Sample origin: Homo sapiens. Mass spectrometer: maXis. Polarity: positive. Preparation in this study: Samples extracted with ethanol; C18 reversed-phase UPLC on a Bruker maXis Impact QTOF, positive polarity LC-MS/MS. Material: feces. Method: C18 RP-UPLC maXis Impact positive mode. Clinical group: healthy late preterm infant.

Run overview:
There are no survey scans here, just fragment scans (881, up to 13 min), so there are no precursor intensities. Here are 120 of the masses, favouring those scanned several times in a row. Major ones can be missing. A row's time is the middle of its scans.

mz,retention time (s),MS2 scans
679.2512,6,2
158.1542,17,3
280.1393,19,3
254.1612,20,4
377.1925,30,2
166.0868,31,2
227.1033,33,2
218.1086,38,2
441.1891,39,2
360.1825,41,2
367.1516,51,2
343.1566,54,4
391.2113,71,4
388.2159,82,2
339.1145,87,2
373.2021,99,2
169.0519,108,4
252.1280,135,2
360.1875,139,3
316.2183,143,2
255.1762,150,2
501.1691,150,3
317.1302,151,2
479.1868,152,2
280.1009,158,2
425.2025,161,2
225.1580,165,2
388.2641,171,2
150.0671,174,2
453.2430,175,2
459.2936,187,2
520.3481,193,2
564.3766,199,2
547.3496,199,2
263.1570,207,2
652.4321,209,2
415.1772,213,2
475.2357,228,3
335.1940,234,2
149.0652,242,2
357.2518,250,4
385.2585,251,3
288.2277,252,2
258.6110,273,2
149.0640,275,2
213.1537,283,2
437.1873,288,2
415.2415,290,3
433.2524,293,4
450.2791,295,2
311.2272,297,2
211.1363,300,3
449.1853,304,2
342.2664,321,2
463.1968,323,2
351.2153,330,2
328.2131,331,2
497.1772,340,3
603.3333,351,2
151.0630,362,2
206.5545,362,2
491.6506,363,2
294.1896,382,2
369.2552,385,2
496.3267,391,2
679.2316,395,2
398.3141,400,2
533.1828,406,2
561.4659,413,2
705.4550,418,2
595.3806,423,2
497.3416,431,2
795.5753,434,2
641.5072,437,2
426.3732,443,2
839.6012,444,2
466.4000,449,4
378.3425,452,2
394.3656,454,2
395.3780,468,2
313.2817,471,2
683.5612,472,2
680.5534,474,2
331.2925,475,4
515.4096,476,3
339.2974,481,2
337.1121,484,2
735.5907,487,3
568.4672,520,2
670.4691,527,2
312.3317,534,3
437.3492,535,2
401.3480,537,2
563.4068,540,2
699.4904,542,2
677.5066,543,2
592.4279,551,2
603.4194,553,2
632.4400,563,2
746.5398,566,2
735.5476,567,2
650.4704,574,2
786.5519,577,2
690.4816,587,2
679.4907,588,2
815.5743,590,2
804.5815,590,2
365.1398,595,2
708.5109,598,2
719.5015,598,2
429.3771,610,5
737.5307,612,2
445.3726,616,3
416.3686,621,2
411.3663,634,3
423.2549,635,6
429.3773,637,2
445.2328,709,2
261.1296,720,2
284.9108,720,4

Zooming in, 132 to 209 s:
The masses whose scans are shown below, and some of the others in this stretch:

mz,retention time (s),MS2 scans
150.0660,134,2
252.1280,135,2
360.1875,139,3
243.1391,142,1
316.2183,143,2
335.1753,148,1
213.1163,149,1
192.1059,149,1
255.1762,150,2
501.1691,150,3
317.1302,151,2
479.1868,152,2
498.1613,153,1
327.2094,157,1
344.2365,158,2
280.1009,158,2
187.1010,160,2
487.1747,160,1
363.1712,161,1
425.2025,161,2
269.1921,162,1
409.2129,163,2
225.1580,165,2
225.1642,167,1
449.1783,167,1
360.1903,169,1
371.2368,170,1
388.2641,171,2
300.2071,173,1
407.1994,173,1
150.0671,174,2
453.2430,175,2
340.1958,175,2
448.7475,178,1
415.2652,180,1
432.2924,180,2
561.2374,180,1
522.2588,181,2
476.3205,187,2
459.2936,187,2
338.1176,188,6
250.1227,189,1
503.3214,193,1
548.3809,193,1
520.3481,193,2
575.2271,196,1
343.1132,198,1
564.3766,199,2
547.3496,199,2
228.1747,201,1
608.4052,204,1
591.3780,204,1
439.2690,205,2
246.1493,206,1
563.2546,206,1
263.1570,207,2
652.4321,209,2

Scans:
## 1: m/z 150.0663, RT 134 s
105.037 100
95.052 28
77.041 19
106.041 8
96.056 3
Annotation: C7H8N3O+; most likely C7H7N3O as [M+H]+. No structure assigned. Some main peaks are unassigned, so the spectrum may be mixed.

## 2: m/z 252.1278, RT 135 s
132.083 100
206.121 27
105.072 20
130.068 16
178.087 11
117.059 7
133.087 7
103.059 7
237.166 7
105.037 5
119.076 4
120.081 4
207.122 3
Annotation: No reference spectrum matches. Formula candidates: C10H22NO4S+, score 0.16. Mass differences fit CH2O2 to 206.121.

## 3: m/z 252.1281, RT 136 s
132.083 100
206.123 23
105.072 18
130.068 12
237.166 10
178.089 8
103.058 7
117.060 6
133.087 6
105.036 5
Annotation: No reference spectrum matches. Formula candidates: C10H22NO4S+, score 0.09. Mass differences fit CH2O2 to 206.123.

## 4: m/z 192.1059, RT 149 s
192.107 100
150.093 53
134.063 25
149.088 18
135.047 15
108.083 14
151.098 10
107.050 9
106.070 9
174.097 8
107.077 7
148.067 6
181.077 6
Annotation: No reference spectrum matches. Formula candidates: C8H18NO2S+, score 0.81. The first would be C8H17NO2S as [M+H]+. Under C8H18NO2S+: peaks explained: 174.097 C8H16NOS+, 150.093 C6H16NOS+, 135.047 C5H11O2S+, 134.063 C5H12NOS+, 108.083 C7H10N+, 106.070 C4H12NS+. Mass differences fit H2O to 174.097.

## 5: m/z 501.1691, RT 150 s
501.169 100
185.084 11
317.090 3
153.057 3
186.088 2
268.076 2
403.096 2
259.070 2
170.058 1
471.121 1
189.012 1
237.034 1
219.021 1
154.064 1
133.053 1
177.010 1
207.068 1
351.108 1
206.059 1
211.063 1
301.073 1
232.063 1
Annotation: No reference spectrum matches. Formula candidates: C25H29N2O7S+, score 0.12.

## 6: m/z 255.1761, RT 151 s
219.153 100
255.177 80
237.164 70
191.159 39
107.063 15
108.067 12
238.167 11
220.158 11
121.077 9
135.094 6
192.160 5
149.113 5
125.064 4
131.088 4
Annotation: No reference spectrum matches. Formula: undetermined. Mass differences fit H2O to 237.164, 2 H2O to 219.153, CH2O2 + H2O to 191.159.

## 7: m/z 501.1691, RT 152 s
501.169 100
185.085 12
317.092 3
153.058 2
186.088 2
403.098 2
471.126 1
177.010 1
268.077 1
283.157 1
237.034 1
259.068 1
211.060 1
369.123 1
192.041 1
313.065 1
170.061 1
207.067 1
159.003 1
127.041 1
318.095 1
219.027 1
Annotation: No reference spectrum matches. Formula candidates: C25H29N2O7S+, score 0.14.

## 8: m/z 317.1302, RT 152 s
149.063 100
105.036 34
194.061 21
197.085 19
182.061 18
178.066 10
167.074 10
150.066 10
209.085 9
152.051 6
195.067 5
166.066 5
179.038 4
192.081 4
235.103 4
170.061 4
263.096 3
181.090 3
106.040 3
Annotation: Tentative composition C18H19O5+. The selected precursor is its M+2 isotope peak.

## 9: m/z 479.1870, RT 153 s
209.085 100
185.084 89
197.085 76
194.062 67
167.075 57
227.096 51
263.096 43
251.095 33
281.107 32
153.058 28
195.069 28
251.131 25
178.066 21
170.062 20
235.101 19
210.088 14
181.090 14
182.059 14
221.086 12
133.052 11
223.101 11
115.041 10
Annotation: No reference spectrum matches. Formula candidates: C19H31N2O12+, score 0.11.

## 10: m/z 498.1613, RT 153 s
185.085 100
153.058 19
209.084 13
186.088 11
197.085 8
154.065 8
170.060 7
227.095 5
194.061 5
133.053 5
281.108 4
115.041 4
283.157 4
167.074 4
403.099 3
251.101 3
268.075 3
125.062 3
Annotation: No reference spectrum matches. Formula candidates: C22H28NO12+, score 0.41.

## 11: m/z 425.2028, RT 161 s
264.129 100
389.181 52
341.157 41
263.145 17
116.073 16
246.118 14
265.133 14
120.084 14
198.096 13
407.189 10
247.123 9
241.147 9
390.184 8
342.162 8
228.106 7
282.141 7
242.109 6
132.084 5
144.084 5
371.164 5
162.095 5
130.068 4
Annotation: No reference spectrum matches. Formula: undetermined. Mass differences fit H2O to 407.189, 2 H2O to 389.181.

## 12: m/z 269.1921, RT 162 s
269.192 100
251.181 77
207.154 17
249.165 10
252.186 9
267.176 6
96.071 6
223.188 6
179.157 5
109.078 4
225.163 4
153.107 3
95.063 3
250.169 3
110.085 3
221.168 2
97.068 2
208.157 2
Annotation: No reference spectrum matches. Formula candidates: C19H25O+, score 0.89. Under C19H25O+: assigned ions: 251.181 C19H23+, 225.163 C17H21+. Mass differences fit H2O to 251.181.

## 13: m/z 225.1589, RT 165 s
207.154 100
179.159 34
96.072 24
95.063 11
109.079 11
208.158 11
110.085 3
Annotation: Ion formula C12H21N2O2+; adduct and structure open. A better scan would help confirm this. Some main peaks are unassigned, so the spectrum may be mixed.

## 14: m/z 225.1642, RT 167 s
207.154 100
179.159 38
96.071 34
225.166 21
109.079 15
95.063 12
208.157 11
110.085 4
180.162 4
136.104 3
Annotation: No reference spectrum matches. Formula: undetermined. Mass differences fit H2O to 207.154, CH2O2 to 179.159.

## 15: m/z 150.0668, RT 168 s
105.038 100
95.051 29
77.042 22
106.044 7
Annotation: C7H8N3O+; most likely C7H7N3O as [M+H]+. No structure assigned. Some main peaks are unassigned, so the spectrum may be mixed.

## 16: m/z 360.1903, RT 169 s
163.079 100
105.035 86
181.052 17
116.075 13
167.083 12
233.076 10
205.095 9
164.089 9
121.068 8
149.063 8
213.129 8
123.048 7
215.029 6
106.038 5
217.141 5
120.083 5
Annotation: Ion formula C19H26N3O4+; adduct and structure open. A better scan would help confirm this. Some main peaks are unassigned, so the spectrum may be mixed.

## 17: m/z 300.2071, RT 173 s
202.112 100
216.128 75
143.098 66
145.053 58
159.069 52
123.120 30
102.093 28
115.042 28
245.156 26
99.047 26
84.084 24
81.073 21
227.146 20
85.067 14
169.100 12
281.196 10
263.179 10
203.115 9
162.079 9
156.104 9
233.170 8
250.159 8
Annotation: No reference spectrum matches. Formula candidates: C16H31NO2P+, score 0.10.

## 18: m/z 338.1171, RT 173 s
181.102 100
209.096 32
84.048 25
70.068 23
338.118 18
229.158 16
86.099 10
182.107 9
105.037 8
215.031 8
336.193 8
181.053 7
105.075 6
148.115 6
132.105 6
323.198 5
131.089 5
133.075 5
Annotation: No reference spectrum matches. Formula candidates: C15H20N3O4S+, score 0.18.

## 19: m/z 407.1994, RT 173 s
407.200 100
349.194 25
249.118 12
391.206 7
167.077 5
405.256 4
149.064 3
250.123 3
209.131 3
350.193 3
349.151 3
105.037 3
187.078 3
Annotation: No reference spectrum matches. Formula candidates: C21H31N2O4S+, score 0.11.

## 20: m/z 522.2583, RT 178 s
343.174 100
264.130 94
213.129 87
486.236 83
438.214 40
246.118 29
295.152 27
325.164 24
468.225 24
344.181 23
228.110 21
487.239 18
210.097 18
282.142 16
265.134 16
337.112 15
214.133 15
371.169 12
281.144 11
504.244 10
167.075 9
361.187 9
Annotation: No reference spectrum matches. Formula: undetermined. Mass differences fit H2O to 504.244, 2 H2O to 486.236, 3 H2O to 468.225.

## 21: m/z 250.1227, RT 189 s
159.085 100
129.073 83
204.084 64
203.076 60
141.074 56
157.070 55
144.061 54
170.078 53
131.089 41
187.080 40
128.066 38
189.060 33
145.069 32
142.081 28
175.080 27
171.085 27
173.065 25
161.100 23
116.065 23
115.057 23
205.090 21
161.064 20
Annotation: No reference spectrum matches. Formula candidates: C9H20N3O3S+, score 0.17.

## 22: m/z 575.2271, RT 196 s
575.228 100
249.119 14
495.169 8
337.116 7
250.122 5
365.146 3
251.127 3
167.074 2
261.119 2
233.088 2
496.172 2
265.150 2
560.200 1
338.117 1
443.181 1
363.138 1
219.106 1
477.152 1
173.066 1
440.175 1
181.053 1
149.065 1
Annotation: Tentative composition C31H36NaO9+. A better scan would help confirm this.

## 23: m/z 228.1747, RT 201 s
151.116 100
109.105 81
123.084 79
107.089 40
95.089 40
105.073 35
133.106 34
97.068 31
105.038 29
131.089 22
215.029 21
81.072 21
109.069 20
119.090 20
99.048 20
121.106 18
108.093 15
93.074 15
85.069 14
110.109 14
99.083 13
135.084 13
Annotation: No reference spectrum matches. Formula: undetermined. By mass alone: 81.072 C6H9+.

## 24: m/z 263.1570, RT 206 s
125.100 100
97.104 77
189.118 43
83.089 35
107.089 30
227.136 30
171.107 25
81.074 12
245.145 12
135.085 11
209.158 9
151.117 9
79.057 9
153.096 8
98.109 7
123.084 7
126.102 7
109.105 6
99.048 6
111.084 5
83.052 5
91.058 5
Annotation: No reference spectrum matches. Formula: undetermined. Mass differences fit H2O to 245.145, 2 H2O to 227.136.

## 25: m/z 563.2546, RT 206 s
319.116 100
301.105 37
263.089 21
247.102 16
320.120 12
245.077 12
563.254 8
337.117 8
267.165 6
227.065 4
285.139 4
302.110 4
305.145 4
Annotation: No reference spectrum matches. Formula candidates: C26H45O9P2+, score 0.24.

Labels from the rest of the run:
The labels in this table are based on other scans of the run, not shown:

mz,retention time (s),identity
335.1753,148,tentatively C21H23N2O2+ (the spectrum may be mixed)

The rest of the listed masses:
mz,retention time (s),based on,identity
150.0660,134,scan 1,probably C7H7N3O [M+H]+ (the spectrum may be mixed)
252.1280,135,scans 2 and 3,unknown
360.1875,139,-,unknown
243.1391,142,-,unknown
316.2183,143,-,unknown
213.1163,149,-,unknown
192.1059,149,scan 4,unknown
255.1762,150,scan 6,unknown
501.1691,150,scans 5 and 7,unknown
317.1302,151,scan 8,perhaps an isotope peak of C18H19O5+
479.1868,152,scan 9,unknown
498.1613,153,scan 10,unknown
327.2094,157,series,"likely a PEG-type polymer or detergent, one of a series with steps of C2H4O"
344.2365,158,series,"likely a PEG-type polymer or detergent, one of a series with steps of C2H4O"
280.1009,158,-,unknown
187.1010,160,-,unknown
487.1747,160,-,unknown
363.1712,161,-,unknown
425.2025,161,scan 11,unknown
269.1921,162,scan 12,unknown
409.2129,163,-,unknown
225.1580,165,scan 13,probably C12H21N2O2+ (the spectrum may be mixed)
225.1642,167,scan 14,unknown
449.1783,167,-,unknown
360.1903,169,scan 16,probably C19H26N3O4+ (the spectrum may be mixed)
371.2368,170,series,"likely a PEG-type polymer or detergent, one of a series with steps of C2H4O"
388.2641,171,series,"likely a PEG-type polymer or detergent, one of a series with steps of C2H4O"
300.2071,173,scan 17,unknown
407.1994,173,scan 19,unknown
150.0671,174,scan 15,probably C7H7N3O [M+H]+ (the spectrum may be mixed)
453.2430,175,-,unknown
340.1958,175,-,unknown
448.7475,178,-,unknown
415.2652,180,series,"likely a PEG-type polymer or detergent, one of a series with steps of C2H4O"
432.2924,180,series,"likely a PEG-type polymer or detergent, one of a series with steps of C2H4O"
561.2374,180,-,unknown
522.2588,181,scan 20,unknown
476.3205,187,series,"likely a PEG-type polymer or detergent, one of a series with steps of C2H4O"
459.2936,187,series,"likely a PEG-type polymer or detergent, one of a series with steps of C2H4O"
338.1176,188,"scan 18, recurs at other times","unknown (perhaps background, or a peak's tail)"
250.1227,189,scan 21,unknown
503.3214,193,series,"likely a PEG-type polymer or detergent, one of a series with steps of C2H4O"
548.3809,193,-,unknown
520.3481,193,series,"likely a PEG-type polymer or detergent, one of a series with steps of C2H4O"
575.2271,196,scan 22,tentatively C31H36NaO9+
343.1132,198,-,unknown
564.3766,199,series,"likely a PEG-type polymer or detergent, one of a series with steps of C2H4O"
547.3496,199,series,"likely a PEG-type polymer or detergent, one of a series with steps of C2H4O"
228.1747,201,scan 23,unknown
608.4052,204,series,"likely a PEG-type polymer or detergent, one of a series with steps of C2H4O"
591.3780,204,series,"likely a PEG-type polymer or detergent, one of a series with steps of C2H4O"
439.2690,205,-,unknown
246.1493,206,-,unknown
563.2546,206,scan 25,unknown
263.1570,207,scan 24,unknown
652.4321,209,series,"likely a PEG-type polymer or detergent, one of a series with steps of C2H4O"